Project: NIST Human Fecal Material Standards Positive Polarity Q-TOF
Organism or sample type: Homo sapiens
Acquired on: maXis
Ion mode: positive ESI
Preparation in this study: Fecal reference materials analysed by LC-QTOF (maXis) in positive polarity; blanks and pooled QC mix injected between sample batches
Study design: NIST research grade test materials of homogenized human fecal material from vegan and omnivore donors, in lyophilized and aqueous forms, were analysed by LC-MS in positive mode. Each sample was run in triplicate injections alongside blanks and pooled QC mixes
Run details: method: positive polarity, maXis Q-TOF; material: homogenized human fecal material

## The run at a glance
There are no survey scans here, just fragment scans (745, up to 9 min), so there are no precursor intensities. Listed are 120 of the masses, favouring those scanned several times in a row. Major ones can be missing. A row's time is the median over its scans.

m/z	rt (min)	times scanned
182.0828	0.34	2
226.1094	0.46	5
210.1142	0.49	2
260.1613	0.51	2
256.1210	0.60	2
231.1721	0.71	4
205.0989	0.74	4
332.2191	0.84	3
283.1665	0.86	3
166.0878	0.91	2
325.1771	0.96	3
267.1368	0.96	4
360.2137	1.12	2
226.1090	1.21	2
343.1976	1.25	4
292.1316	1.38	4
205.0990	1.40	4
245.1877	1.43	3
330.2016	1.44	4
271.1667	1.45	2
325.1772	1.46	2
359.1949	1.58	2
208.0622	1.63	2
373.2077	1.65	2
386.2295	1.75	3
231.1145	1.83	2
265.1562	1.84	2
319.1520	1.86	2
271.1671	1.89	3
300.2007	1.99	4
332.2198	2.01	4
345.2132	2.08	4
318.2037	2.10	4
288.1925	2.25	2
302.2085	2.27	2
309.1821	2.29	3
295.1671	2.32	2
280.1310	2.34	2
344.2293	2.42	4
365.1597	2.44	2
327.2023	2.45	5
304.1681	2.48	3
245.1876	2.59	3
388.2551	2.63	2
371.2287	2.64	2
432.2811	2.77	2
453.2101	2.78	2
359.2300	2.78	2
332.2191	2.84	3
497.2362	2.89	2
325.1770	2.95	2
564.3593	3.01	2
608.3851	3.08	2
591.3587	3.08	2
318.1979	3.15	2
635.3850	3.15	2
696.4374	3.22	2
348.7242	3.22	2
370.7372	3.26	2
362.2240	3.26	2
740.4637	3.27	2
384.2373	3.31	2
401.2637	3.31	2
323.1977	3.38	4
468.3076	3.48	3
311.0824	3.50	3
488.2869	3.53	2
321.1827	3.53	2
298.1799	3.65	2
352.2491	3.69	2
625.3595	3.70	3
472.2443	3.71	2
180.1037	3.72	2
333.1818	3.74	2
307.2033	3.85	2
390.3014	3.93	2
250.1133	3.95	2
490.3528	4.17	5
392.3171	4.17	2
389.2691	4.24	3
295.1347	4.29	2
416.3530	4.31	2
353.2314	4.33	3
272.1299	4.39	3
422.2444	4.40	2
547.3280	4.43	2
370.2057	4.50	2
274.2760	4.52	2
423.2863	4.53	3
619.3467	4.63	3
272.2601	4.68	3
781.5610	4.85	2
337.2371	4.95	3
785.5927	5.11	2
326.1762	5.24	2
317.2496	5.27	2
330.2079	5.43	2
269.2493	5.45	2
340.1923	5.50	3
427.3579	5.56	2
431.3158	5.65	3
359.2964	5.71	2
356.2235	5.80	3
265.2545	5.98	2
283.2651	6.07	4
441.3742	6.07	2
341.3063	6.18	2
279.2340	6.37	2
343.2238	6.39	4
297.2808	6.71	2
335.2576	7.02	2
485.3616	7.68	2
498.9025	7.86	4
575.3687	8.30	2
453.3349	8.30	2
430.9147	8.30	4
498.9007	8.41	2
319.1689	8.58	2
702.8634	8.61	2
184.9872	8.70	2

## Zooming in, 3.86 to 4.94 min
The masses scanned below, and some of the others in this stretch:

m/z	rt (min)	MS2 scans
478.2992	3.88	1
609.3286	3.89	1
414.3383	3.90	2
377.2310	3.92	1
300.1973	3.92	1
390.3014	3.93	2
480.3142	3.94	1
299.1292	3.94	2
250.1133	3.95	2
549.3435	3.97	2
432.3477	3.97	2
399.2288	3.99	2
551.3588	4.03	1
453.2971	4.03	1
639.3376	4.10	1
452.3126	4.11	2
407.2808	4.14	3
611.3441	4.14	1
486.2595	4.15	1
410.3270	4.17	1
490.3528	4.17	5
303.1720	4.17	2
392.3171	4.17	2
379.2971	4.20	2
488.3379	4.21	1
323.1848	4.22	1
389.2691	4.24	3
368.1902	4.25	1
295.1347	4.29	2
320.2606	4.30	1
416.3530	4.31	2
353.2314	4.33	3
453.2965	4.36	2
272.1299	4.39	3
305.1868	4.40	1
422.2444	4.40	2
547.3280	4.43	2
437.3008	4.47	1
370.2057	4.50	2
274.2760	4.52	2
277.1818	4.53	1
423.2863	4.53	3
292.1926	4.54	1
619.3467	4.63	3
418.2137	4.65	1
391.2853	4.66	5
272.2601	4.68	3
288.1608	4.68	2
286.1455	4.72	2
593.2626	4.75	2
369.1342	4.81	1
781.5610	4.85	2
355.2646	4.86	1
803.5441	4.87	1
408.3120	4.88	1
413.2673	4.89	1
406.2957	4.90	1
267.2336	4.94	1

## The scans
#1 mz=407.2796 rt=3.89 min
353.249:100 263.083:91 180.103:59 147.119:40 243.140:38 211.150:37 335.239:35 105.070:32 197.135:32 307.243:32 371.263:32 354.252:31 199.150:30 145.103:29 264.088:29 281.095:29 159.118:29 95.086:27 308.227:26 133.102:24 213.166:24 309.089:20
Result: Neutral losses: 2 H2O to 371.263, 3 H2O to 353.249.

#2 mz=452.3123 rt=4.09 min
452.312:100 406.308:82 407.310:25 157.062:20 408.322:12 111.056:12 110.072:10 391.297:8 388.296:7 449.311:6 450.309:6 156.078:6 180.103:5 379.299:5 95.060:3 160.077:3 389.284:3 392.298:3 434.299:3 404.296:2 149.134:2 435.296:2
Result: Ion C24H42N3O5+, likely [M+H]+ of C24H41N3O5; structure open.
Annotated peaks:
  m/z 110.072 C5H8N3+
  m/z 111.056 C5H7N2O+
  m/z 156.078 C6H10N3O2+
  m/z 157.062 C6H9N2O3+
  m/z 180.103 C10H14NO2+
  m/z 379.299 C22H39N2O3+ (loss of C2H3NO2)
  m/z 391.297 C23H39N2O3+ (loss of CH3NO2)
  m/z 406.308 C23H40N3O3+ (loss of CH2O2)
  m/z 408.322 C23H42N3O3+ (loss of CO2)
Ranked candidates for C24H41N3O5 [M+H]+:
  O=C(O)CCCCCCCCCCCCCCCCC(=O)NC(Cc1cnc[nH]1)C(=O)O (in silico) 17%
  none of these 83%

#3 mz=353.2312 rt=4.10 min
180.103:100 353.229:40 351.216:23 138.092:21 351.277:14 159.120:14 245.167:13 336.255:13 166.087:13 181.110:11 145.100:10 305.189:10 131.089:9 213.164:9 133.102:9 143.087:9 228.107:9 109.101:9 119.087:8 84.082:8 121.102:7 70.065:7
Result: Tentative composition C20H33O5+. This scan alone may not settle the call. Some main peaks are unassigned, so the spectrum may be mixed.

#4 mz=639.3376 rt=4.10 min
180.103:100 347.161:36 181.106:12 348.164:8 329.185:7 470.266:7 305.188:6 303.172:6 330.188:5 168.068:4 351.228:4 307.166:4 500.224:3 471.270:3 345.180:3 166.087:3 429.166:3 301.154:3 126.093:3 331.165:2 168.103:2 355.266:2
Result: Ion C34H47N4O8+, likely [M+H]+ of C34H46N4O8; structure open.
Annotated peaks:
  m/z 168.068 C8H10NO3+
  m/z 180.103 C10H14NO2+
  m/z 303.172 C17H23N2O3+
  m/z 470.266 C26H36N3O5+

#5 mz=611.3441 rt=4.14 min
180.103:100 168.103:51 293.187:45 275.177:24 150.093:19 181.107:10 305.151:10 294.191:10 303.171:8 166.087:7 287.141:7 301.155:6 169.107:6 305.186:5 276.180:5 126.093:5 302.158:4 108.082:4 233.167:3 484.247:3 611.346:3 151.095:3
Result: Tentative composition C33H47N4O7+. Likely class: Tetrapyrroles and derivatives. This scan alone may not settle the call.
Annotated peaks:
  m/z 108.082 C7H10N+
  m/z 126.093 C7H12NO+
  m/z 150.093 C9H12NO+
  m/z 166.087 C9H12NO2+
  m/z 168.103 C9H14NO2+
  m/z 180.103 C10H14NO2+
  m/z 275.177 C16H23N2O2+
  m/z 287.141 C16H19N2O3+
  m/z 302.158 C21H20NO+
  m/z 611.346 C33H47N4O7+ (precursor)

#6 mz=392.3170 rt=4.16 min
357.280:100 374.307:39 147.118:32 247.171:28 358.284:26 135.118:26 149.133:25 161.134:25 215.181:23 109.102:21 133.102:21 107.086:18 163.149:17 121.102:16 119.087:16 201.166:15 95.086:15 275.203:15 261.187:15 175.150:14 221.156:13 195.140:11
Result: [M+H]+ of C24H41NO3; a weak lead is CC(CCC(=O)O)C1CCC2C3C(O)CC4CC(N)CCC4(C)C3CCC12C or something close to it. Likely class: Steroids and steroid derivatives.
Annotated peaks:
  m/z 95.086 C7H11+
  m/z 107.086 C8H11+
  m/z 109.102 C8H13+
  m/z 119.087 C9H11+
  m/z 121.102 C9H13+
  m/z 133.102 C10H13+
  m/z 135.118 C10H15+
  m/z 147.118 C11H15+
  m/z 149.133 C11H17+
  m/z 161.134 C12H17+
  m/z 163.149 C12H19+
  m/z 175.150 C13H19+
  m/z 195.140 C12H19O2+
  m/z 201.166 C15H21+
  m/z 215.181 C16H23+
  m/z 221.156 C14H21O2+
  m/z 247.171 C16H23O2+
  m/z 261.187 C17H25O2+
  m/z 275.203 C18H27O2+
  m/z 357.280 C24H37O2+ (loss of H2O + NH3)
  m/z 374.307 C24H40NO2+ (loss of H2O)
Ranked candidates for C24H41NO3 [M+H]+:
  CC(CCC(=O)O)C1CCC2C3C(O)CC4CC(N)CCC4(C)C3CCC12C 12%
  CC(CCC(=O)O)C1CCC2C3CCC4CC(N)CCC4(C)C3CC(O)C12C 8%
  none of these 80%

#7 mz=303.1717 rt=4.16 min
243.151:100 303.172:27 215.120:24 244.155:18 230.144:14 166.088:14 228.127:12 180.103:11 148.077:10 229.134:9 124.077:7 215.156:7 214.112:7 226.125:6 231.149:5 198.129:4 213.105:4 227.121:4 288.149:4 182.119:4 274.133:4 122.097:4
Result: [M+H]+ of C17H22N2O3; a weak lead is CCC1=C(C)C(=O)NC1=Cc1[nH]c(C)c(CCC(=O)O)c1C or something close to it. Likely class: Tetrapyrroles and derivatives.
Annotated peaks:
  m/z 124.077 C7H10NO+
  m/z 148.077 C9H10NO+
  m/z 166.088 C9H12NO2+
  m/z 180.103 C10H14NO2+
  m/z 215.120 C13H15N2O+ (loss of C4H8O2)
  m/z 215.156 C14H19N2+ (loss of C3H4O3)
  m/z 226.125 C15H16NO+ (loss of C2H7NO2)
  m/z 229.134 C14H17N2O+ (loss of C3H6O2)
  m/z 243.151 C15H19N2O+ (loss of C2H4O2)
  m/z 303.172 C17H23N2O3+ (precursor)
Ranked candidates for C17H22N2O3 [M+H]+:
  CCC1=C(C)C(=O)NC1=Cc1[nH]c(C)c(CCC(=O)O)c1C 20%
  CCC1=C(CC)C(=Cc2[nH]cc(CCC(=O)O)c2C)NC1=O 4%
  CCC1=C(C)C(=O)NC1=Cc1cc(C)c(CCCC(=O)O)[nH]1 3%
  none of these 73%

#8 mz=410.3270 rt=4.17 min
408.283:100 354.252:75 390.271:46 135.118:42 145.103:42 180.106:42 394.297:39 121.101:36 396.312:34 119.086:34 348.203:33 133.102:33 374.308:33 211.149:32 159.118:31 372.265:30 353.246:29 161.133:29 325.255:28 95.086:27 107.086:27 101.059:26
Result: Tentative composition C24H44NO4+. This scan alone may not settle the call.
Annotated peaks:
  m/z 95.086 C7H11+
  m/z 101.059 C5H9O2+
  m/z 107.086 C8H11+
  m/z 119.086 C9H11+
  m/z 121.101 C9H13+
  m/z 133.102 C10H13+
  m/z 135.118 C10H15+
  m/z 145.103 C11H13+
  m/z 159.118 C12H15+
  m/z 161.133 C12H17+
  m/z 211.149 C16H19+
  m/z 325.255 C23H33O+
  m/z 374.308 C24H40NO2+ (loss of 2 H2O)
  m/z 394.297 C23H40NO4+ (loss of CH4)
  m/z 396.312 C23H42NO4+ (loss of CH2)

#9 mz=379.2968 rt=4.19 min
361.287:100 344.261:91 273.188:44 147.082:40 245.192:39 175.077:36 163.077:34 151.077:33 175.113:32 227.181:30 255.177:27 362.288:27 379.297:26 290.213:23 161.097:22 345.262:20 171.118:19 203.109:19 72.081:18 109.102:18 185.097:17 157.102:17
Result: Ion C22H39N2O3+, likely [M+H]+ of C22H38N2O3; structure open.
Annotated peaks:
  m/z 72.081 C4H10N+
  m/z 109.102 C8H13+
  m/z 147.082 C10H11O+
  m/z 151.077 C9H11O2+
  m/z 157.102 C12H13+
  m/z 161.097 C11H13O+
  m/z 163.077 C10H11O2+
  m/z 171.118 C13H15+
  m/z 175.077 C11H11O2+
  m/z 175.113 C12H15O+
  m/z 185.097 C13H13O+
  m/z 203.109 C13H15O2+
  m/z 245.192 C17H25O+
  m/z 290.213 C18H28NO2+ (loss of C4H11NO)
  m/z 344.261 C22H34NO2+ (loss of H2O + NH3)
  m/z 361.287 C22H37N2O2+ (loss of H2O)
  m/z 379.297 C22H39N2O3+ (precursor)

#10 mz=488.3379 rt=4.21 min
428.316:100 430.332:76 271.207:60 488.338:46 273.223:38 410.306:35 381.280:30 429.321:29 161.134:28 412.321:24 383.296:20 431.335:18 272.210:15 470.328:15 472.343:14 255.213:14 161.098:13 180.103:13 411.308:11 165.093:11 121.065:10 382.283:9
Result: [M+H]+ of C29H45NO5; a weak lead is CC(=O)OC1CCC2(C)C(CCC3C2CCC2(C)C3CC3OC4(OCC(C)CC4=NO)C(C)C32)C1 or something close to it. Likely class: Steroids and steroid derivatives.
Annotated peaks:
  m/z 121.065 C8H9O+
  m/z 161.098 C11H13O+
  m/z 161.134 C12H17+
  m/z 165.093 C10H13O2+
  m/z 180.103 C10H14NO2+
  m/z 255.213 C19H27+
  m/z 271.207 C19H27O+
  m/z 273.223 C19H29O+
  m/z 381.280 C26H37O2+
  m/z 383.296 C26H39O2+
  m/z 410.306 C27H40NO2+ (loss of C2H6O3)
  m/z 428.316 C27H42NO3+ (loss of C2H4O2)
  m/z 430.332 C27H44NO3+ (loss of C2H2O2)
  m/z 470.328 C29H44NO4+ (loss of H2O)
  m/z 488.338 C29H46NO5+ (precursor)
Ranked candidates for C29H45NO5 [M+H]+:
  CC(=O)OC1CCC2(C)C(CCC3C2CCC2(C)C3CC3OC4(OCC(C)CC4=NO)C(C)C32)C1 17%
  CC(=O)OC1CCC2(C)C(CCC3C2CCC2(C)C3CC3OC4(CC(C)CO4)C(=NO)C(C)C32)C1 4%
  none of these 79%

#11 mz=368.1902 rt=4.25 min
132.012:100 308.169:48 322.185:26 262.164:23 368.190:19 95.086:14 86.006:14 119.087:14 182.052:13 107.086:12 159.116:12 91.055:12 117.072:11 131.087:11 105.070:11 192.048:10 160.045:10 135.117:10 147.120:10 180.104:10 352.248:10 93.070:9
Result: Ion C19H30NO4S+, likely [M+H]+ of C19H29NO4S; structure open.
Annotated peaks:
  m/z 86.006 C3H4NS+
  m/z 91.055 C7H7+
  m/z 93.070 C7H9+
  m/z 95.086 C7H11+
  m/z 105.070 C8H9+
  m/z 107.086 C8H11+
  m/z 117.072 C9H9+
  m/z 119.087 C9H11+
  m/z 131.087 C10H11+
  m/z 132.012 C4H6NO2S+
  m/z 135.117 C10H15+
  m/z 147.120 C8H19S+
  m/z 159.116 C12H15+
  m/z 160.045 C6H10NO2S+
  m/z 180.104 C10H14NO2+
  m/z 192.048 C10H10NOS+
  m/z 262.164 C16H24NS+
  m/z 308.169 C17H26NO2S+ (loss of C2H4O2)
  m/z 322.185 C18H28NO2S+ (loss of CH2O2)

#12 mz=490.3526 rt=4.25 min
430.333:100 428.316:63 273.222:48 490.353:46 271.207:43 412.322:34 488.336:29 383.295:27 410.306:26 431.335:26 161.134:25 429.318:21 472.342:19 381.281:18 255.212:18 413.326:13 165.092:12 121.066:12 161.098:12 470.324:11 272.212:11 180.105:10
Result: Ion C29H48NO5+, likely [M+H]+ of C29H47NO5; structure open. Likely class: Steroids and steroid derivatives.
Annotated peaks:
  m/z 121.066 C8H9O+
  m/z 161.098 C11H13O+
  m/z 161.134 C12H17+
  m/z 165.092 C10H13O2+
  m/z 180.105 C10H14NO2+
  m/z 255.212 C19H27+
  m/z 271.207 C19H27O+
  m/z 273.222 C19H29O+
  m/z 381.281 C26H37O2+
  m/z 383.295 C26H39O2+
  m/z 412.322 C27H42NO2+ (loss of C2H6O3)
  m/z 428.316 C27H42NO3+ (loss of C2H6O2)
  m/z 430.333 C27H44NO3+ (loss of C2H4O2)
  m/z 472.342 C29H46NO4+ (loss of H2O)
  m/z 490.353 C29H48NO5+ (precursor)
Ranked candidates for C29H47NO5 [M+H]+:
  CC(=O)OC1CC(CO)CNC12OC1CC3C4CCC5CC(O)CCC5(C)C4CCC3(C)C1C2C (in silico) 10%
  CC(=O)OC1CCC2(C)C(CCC3C2CCC2(C)C3CC3OC4(NCC(CO)CC4O)C(C)C32)C1 (in silico) 3%
  none of these 87%

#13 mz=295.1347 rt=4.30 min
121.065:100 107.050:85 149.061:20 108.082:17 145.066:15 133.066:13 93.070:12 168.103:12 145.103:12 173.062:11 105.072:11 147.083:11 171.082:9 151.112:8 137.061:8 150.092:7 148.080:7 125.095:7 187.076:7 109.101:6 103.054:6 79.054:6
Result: Composition C19H19O3+; not identified further.
Annotated peaks:
  m/z 79.054 C6H7+
  m/z 93.070 C7H9+
  m/z 103.054 C8H7+
  m/z 105.072 C8H9+
  m/z 107.050 C7H7O+
  m/z 109.101 C8H13+
  m/z 121.065 C8H9O+
  m/z 125.095 C8H13O+
  m/z 133.066 C9H9O+
  m/z 137.061 C8H9O2+
  m/z 145.066 C10H9O+
  m/z 145.103 C11H13+
  m/z 147.083 C10H11O+
  m/z 149.061 C9H9O2+
  m/z 171.082 C12H11O+
  m/z 173.062 C11H9O2+
  m/z 187.076 C12H11O2+

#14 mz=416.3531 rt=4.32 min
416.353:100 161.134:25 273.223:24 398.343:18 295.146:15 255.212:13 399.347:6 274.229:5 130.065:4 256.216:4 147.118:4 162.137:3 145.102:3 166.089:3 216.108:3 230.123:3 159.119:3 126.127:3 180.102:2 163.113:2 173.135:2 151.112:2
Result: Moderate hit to Tomatidine, CC1CCC2(NC1)OC1CC3C4CCC5CC(O)CCC5(C)C4CCC3(C)C1C2C; C27H45NO2 as [M+H]+. The formula is firmer than the structure. Class: Steroids and steroid derivatives.
Annotated peaks:
  m/z 126.127 C8H16N+
  m/z 145.102 C11H13+
  m/z 147.118 C11H15+
  m/z 159.119 C12H15+
  m/z 161.134 C12H17+
  m/z 255.212 C19H27+
  m/z 273.223 C19H29O+
  m/z 398.343 C27H44NO+ (loss of H2O)
  m/z 416.353 C27H46NO2+ (precursor)

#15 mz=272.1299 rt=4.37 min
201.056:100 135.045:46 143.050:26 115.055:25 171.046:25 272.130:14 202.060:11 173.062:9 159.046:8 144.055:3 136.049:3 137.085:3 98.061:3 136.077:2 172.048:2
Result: Piperyline, C16H17NO3, [M+H]+, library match (level 2). SMILES O=C(C=CC=Cc1ccc2c(c1)OCO2)N1CCCC1. Compound class: Organoheterocyclic compounds > Benzodioxoles.
Annotated peaks:
  m/z 98.061 C5H8NO+ (piece *C(=O)N1CCCC1)
  m/z 115.055 C9H7+
  m/z 135.045 C8H7O2+
  m/z 136.077 C8H10NO+
  m/z 143.050 C10H7O+
  m/z 159.046 C10H7O2+
  m/z 171.046 C11H7O2+
  m/z 173.062 C11H9O2+ (piece *C=CC=Cc1ccc2c(c1)OCO2)
  m/z 201.056 C12H9O3+ (piece *C(=O)C=CC=Cc1ccc2c(c1)OCO2)
  m/z 272.130 C16H18NO3+ (precursor)

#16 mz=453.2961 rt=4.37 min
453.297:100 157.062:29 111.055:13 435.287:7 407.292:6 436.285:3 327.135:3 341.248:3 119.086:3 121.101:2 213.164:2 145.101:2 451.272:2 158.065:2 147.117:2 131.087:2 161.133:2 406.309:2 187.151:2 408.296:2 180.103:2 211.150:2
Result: Neutral losses: H2O to 435.287, CH2O2 to 407.292. Low-mass fragments fit 131.087 C10H11+.

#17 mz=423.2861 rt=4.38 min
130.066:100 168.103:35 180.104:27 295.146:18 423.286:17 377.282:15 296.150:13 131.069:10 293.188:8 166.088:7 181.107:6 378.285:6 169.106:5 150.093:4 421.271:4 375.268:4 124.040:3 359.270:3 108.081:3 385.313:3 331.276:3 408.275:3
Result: Ion C23H39N2O5+, likely [M+H]+ of C23H38N2O5; structure open. This scan alone may not settle the call.
Annotated peaks:
  m/z 130.066 C9H8N+
  m/z 150.093 C9H12NO+
  m/z 166.088 C9H12NO2+
  m/z 168.103 C9H14NO2+
  m/z 180.104 C10H14NO2+
  m/z 293.188 C16H25N2O3+
  m/z 296.150 C15H22NO5+
  m/z 377.282 C22H37N2O3+ (loss of CH2O2)
  m/z 423.286 C23H39N2O5+ (precursor)

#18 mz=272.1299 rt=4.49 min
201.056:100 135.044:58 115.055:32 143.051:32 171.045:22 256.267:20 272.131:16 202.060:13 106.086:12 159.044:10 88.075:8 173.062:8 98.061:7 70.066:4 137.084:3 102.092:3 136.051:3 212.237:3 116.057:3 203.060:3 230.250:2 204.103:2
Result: [M+H]+ of Piperyline (C16H17NO3); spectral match. O=C(C=CC=Cc1ccc2c(c1)OCO2)N1CCCC1 Regioisomers cannot be ruled out by MS2. (Benzodioxoles).
Annotated peaks:
  m/z 98.061 C5H8NO+ (piece *C(=O)N1CCCC1)
  m/z 115.055 C9H7+
  m/z 135.044 C8H7O2+
  m/z 143.051 C10H7O+
  m/z 159.044 C10H7O2+
  m/z 171.045 C11H7O2+
  m/z 173.062 C11H9O2+ (piece *C=CC=Cc1ccc2c(c1)OCO2)
  m/z 201.056 C12H9O3+ (piece *C(=O)C=CC=Cc1ccc2c(c1)OCO2)
  m/z 272.131 C16H18NO3+ (precursor)

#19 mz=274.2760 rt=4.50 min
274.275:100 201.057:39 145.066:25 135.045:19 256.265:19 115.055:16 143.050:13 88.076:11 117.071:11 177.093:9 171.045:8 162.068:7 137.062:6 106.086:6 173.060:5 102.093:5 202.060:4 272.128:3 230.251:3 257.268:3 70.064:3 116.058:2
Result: Composition C16H36NO2+; not identified further.

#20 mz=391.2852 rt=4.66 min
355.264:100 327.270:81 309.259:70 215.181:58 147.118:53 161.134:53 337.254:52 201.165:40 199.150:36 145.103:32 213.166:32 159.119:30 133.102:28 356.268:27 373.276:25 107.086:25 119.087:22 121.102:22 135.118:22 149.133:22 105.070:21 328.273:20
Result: Level 2: 12-Ketolithocholic acid | C24H38O4 | [M+H]+ | CC(CCC(=O)O)C1CCC2C3CCC4CC(O)CCC4(C)C3CC(=O)C12C. Class: Lipids and lipid-like molecules > Steroids and steroid derivatives.
Annotated peaks:
  m/z 105.070 C8H9+
  m/z 107.086 C8H11+
  m/z 119.087 C9H11+
  m/z 121.102 C9H13+
  m/z 133.102 C10H13+
  m/z 135.118 C10H15+
  m/z 145.103 C11H13+
  m/z 147.118 C11H15+
  m/z 149.133 C11H17+
  m/z 159.119 C12H15+
  m/z 161.134 C12H17+
  m/z 199.150 C15H19+
  m/z 201.165 C15H21+
  m/z 213.166 C16H21+
  m/z 215.181 C16H23+
  m/z 309.259 C23H33+
  m/z 327.270 C23H35O+ (loss of CH2O2 + H2O)
  m/z 337.254 C24H33O+ (loss of 3 H2O)
  m/z 355.264 C24H35O2+ (loss of 2 H2O)
  m/z 373.276 C24H37O3+ (loss of H2O)

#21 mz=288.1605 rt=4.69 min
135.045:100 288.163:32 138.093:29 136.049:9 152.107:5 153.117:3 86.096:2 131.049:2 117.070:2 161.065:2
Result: [M+H]+, C17H21NO3, O=C(C=CCCc1ccc2c(c1)OCO2)N1CCCCC1, Piperanine [level 2] No standard was run, so an isomer is possible. Belongs to Benzodioxoles.
Annotated peaks:
  m/z 117.070 C9H9+
  m/z 131.049 C9H7O+
  m/z 135.045 C8H7O2+ methylenedioxybenzyl or methoxybenzoyl
  m/z 138.093 C8H12NO+ (piece *C=CC(=O)N1CCCCC1)
  m/z 152.107 C9H14NO+ (piece *CC=CC(=O)N1CCCCC1)
  m/z 288.163 C17H22NO3+ (precursor)

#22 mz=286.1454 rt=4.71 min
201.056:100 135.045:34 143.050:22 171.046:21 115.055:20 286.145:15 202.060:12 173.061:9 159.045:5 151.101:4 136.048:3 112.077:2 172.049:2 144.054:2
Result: Piperine, C17H19NO3, [M+H]+, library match (level 2). SMILES c12cc(C=CC=CC(=O)N3CCCCC3)ccc1OCO2. Compound class: Alkaloids and derivatives.
Annotated peaks:
  m/z 112.077 C6H10NO+ (piece *C(=O)N1CCCCC1)
  m/z 115.055 C9H7+
  m/z 135.045 C8H7O2+
  m/z 143.050 C10H7O+
  m/z 159.045 C10H7O2+
  m/z 171.046 C11H7O2+
  m/z 173.061 C11H9O2+ (piece *C=CC=Cc1ccc2c(c1)OCO2)
  m/z 201.056 C12H9O3+ (piece *C(=O)C=CC=Cc1ccc2c(c1)OCO2)
  m/z 286.145 C17H20NO3+ (precursor)

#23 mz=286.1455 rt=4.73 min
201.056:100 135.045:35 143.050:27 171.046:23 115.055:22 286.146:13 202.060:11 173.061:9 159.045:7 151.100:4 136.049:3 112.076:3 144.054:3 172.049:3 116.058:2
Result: Level 2: Piperine | C17H19NO3 | [M+H]+ | c1c(C=CC=CC(=O)N2CCCCC2)ccc2c1OCO2 Stereochemistry is not determined. Belongs to Alkaloids and derivatives.
Annotated peaks:
  m/z 112.076 C6H10NO+ (piece *C(=O)N1CCCCC1)
  m/z 115.055 C9H7+
  m/z 135.045 C8H7O2+
  m/z 143.050 C10H7O+
  m/z 159.045 C10H7O2+
  m/z 171.046 C11H7O2+
  m/z 173.061 C11H9O2+ (piece *C=CC=Cc1ccc2c(c1)OCO2)
  m/z 201.056 C12H9O3+ (piece *C(=O)C=CC=Cc1ccc2c(c1)OCO2)
  m/z 286.146 C17H20NO3+ (precursor)

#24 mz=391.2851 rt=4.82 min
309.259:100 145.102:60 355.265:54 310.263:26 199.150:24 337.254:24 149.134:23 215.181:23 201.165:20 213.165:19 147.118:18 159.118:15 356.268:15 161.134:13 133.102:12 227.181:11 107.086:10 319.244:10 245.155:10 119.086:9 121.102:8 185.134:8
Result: [M+H]+ of 12-Ketolithocholic acid (C24H38O4); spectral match. CC(CCC(=O)O)C1CCC2C3CCC4CC(O)CCC4(C)C3CC(=O)C12C. Belongs to Steroids and steroid derivatives.
Annotated peaks:
  m/z 107.086 C8H11+
  m/z 119.086 C9H11+
  m/z 121.102 C9H13+
  m/z 133.102 C10H13+
  m/z 145.102 C11H13+
  m/z 147.118 C11H15+
  m/z 149.134 C11H17+
  m/z 159.118 C12H15+
  m/z 161.134 C12H17+
  m/z 185.134 C14H17+
  m/z 199.150 C15H19+
  m/z 201.165 C15H21+
  m/z 213.165 C16H21+
  m/z 215.181 C16H23+
  m/z 227.181 C17H23+
  m/z 245.155 C16H21O2+
  m/z 309.259 C23H33+
  m/z 319.244 C24H31+
  m/z 337.254 C24H33O+ (loss of 3 H2O)
  m/z 355.265 C24H35O2+ (loss of 2 H2O)

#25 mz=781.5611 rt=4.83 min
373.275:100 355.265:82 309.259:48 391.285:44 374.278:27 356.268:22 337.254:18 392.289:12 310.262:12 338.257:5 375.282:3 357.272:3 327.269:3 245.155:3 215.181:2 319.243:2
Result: Composition C48H77O8+; not identified further. Likely class: Steroids and steroid derivatives.
Annotated peaks:
  m/z 309.259 C23H33+
  m/z 337.254 C24H33O+
  m/z 355.265 C24H35O2+
  m/z 373.275 C24H37O3+
  m/z 391.285 C24H39O4+

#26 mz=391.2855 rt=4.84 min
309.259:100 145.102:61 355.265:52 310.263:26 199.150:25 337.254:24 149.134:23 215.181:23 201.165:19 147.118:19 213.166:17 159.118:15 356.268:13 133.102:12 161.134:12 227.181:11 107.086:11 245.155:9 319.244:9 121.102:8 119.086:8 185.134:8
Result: [M+H]+ of 12-Ketolithocholic acid (C24H38O4); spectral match. CC(CCC(=O)O)C1CCC2C3CCC4CC(O)CCC4(C)C3CC(=O)C12C. Compound class: Lipids and lipid-like molecules > Steroids and steroid derivatives.
Annotated peaks:
  m/z 107.086 C8H11+
  m/z 119.086 C9H11+
  m/z 121.102 C9H13+
  m/z 133.102 C10H13+
  m/z 145.102 C11H13+
  m/z 147.118 C11H15+
  m/z 149.134 C11H17+
  m/z 159.118 C12H15+
  m/z 161.134 C12H17+
  m/z 185.134 C14H17+
  m/z 199.150 C15H19+
  m/z 201.165 C15H21+
  m/z 213.166 C16H21+
  m/z 215.181 C16H23+
  m/z 227.181 C17H23+
  m/z 245.155 C16H21O2+
  m/z 309.259 C23H33+
  m/z 319.244 C24H31+
  m/z 337.254 C24H33O+ (loss of 3 H2O)
  m/z 355.265 C24H35O2+ (loss of 2 H2O)

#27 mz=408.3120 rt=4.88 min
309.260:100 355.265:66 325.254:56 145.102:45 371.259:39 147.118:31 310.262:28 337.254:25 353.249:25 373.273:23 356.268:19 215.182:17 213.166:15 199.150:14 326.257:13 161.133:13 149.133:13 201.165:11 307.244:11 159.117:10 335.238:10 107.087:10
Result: [M+NH4]+ of C24H38O4; probably 12-Ketolithocholic acid, CC(CCC(=O)O)C1CCC2C3CCC4CC(O)CCC4(C)C3CC(=O)C12C or a near isomer. Likely class: Steroids and steroid derivatives.
Annotated peaks:
  m/z 107.087 C8H11+
  m/z 145.102 C11H13+
  m/z 147.118 C11H15+
  m/z 149.133 C11H17+
  m/z 159.117 C12H15+
  m/z 161.133 C12H17+
  m/z 199.150 C15H19+
  m/z 201.165 C15H21+
  m/z 213.166 C16H21+
  m/z 215.182 C16H23+
  m/z 307.244 C23H31+
  m/z 309.260 C23H33+
  m/z 325.254 C23H33O+
  m/z 337.254 C24H33O+
  m/z 355.265 C24H35O2+ (loss of 2 H2O + NH3)
  m/z 373.273 C24H37O3+ (loss of H2O + NH3)
Ranked candidates for C24H38O4 [M+NH4]+:
  12-Ketolithocholic acid, CC(CCC(=O)O)C1CCC2C3CCC4CC(O)CCC4(C)C3CC(=O)C12C 40%
  7alpha-hydroxy-3-oxo-5beta-cholan-24-oate, CC(CCC(=O)O)C1CCC2C3C(O)CC4CC(=O)CCC4(C)C3CCC12C 8%
  7beta-Hydroxy-12-oxo-5beta-cholan-24-oic Acid, CC(CCC(=O)O)C1CCC2C3C(O)CC4CCCCC4(C)C3CC(=O)C12C 5%
  CC(CCC(=O)O)C1CCC2C3CC(=O)C4CC(O)CCC4(C)C3CCC12C 3%
  none of these 44%

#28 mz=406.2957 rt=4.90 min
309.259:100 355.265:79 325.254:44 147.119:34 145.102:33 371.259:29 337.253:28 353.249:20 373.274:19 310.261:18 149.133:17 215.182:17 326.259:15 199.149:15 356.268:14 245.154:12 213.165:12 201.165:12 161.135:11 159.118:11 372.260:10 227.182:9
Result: Ion C24H40NO4+, likely [M+NH4]+ of C24H36O4; structure open. Likely class: Steroids and steroid derivatives.
Annotated peaks:
  m/z 145.102 C11H13+
  m/z 147.119 C11H15+
  m/z 149.133 C11H17+
  m/z 159.118 C12H15+
  m/z 161.135 C12H17+
  m/z 199.149 C15H19+
  m/z 201.165 C15H21+
  m/z 213.165 C16H21+
  m/z 215.182 C16H23+
  m/z 227.182 C17H23+
  m/z 245.154 C16H21O2+
  m/z 309.259 C23H33+
  m/z 325.254 C23H33O+
  m/z 353.249 C24H33O2+ (loss of 2 H2O + NH3)
  m/z 371.259 C24H35O3+ (loss of H2O + NH3)
Ranked candidates:
  3,12-Diketocholanic acid, CC(CCC(=O)O)C1CCC2C3CCC4CC(=O)CCC4(C)C3CC(=O)C12C as [M+NH4]+ 49%
  CC(CCC(N)=O)C1CCC2C3C(O)CC4CC(O)CCC4(C)C3CC(=O)C12C as [M+H]+ 4%
  7,12-Dioxo-5beta-cholan-24-oic acid, CC(CCC(=O)O)C1CCC2C3C(=O)CC4CCCCC4(C)C3CC(=O)C12C as [M+NH4]+ 3%
  none of these 44%

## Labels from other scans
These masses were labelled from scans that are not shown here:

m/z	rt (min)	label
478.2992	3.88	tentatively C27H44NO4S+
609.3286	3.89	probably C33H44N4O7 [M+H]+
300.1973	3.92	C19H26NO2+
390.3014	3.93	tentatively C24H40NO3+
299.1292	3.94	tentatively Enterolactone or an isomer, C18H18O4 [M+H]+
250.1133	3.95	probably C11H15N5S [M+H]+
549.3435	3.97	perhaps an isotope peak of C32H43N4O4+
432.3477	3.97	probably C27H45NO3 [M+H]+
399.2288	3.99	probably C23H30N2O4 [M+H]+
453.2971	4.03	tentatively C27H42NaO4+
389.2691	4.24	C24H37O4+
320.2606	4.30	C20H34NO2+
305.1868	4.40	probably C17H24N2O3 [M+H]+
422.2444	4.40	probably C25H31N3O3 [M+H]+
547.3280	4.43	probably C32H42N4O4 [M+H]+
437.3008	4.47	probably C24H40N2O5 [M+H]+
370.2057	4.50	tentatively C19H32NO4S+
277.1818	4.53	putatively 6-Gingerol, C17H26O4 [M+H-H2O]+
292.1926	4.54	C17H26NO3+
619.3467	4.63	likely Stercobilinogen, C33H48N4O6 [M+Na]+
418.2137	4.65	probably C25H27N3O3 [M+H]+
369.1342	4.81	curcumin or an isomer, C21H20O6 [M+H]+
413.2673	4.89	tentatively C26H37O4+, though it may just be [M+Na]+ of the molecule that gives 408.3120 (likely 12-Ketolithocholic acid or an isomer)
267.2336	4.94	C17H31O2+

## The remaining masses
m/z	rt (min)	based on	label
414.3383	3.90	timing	probably [M+H-H2O]+ of the molecule that gives 432.3477 (C27H45NO3)
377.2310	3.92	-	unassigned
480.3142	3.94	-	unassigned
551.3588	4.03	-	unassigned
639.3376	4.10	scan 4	probably C34H46N4O8 [M+H]+
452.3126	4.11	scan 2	probably C24H41N3O5 [M+H]+
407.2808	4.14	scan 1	unassigned
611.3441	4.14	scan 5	tentatively C33H47N4O7+
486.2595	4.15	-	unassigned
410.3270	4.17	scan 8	tentatively C24H44NO4+
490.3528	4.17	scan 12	probably C29H47NO5 [M+H]+
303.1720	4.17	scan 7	tentatively CCC1=C(C)C(=O)NC1=Cc1[nH]c(C)c(CCC(=O)O)c1C or an isomer, C17H22N2O3 [M+H]+
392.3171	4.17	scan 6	tentatively CC(CCC(=O)O)C1CCC2C3C(O)CC4CC(N)CCC4(C)C3CCC12C or an isomer, C24H41NO3 [M+H]+
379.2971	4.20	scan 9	probably C22H38N2O3 [M+H]+
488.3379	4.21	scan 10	tentatively CC(=O)OC1CCC2(C)C(CCC3C2CCC2(C)C3CC3OC4(OCC(C)CC4=NO)C(C)C32)C1 or an isomer, C29H45NO5 [M+H]+
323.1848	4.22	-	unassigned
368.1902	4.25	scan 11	probably C19H29NO4S [M+H]+
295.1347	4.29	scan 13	C19H19O3+
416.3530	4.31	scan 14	tentatively Tomatidine or an isomer, C27H45NO2 [M+H]+
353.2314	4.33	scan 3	tentatively C20H33O5+ (the spectrum may be mixed)
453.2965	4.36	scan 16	unassigned
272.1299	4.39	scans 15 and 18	putatively Piperyline, C16H17NO3 [M+H]+
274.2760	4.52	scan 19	probably C16H36NO2+
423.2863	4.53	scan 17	probably C23H38N2O5 [M+H]+
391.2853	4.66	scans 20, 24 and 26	putatively 12-Ketolithocholic acid, C24H38O4 [M+H]+
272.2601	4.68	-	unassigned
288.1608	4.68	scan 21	putatively Piperanine, C17H21NO3 [M+H]+
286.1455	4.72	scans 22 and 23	putatively Piperine, C17H19NO3 [M+H]+
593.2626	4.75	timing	probably [2M+Na]+ of the molecule that gives 286.1455 (putatively Piperine)
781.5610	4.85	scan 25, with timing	probably [2M+H]+ of the molecule that gives 408.3120 (likely 12-Ketolithocholic acid or an isomer)
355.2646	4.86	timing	probably [M+H-2H2O]+ of the molecule that gives 408.3120 (likely 12-Ketolithocholic acid or an isomer)
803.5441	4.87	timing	probably [2M+Na]+ of the molecule that gives 408.3120 (likely 12-Ketolithocholic acid or an isomer)
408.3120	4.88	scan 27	likely 12-Ketolithocholic acid or an isomer, C24H38O4 [M+NH4]+
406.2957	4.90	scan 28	probably C24H36O4 [M+NH4]+

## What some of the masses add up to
- At 3.97 min, 2 masses probably come from one molecule, C27H45NO3: 432.3477 [M+H]+ and 414.3383 [M+H-H2O]+.
- At 4.72 min, 2 masses probably come from one molecule, putatively Piperine (C17H19NO3): 286.1455 [M+H]+ and 593.2626 [2M+Na]+.
- At 4.88 min, 4 masses probably come from one molecule, likely 12-Ketolithocholic acid or an isomer (C24H38O4): 408.3120 [M+NH4]+, 355.2646 [M+H-2H2O]+, 781.5610 [2M+H]+ and 803.5441 [2M+Na]+.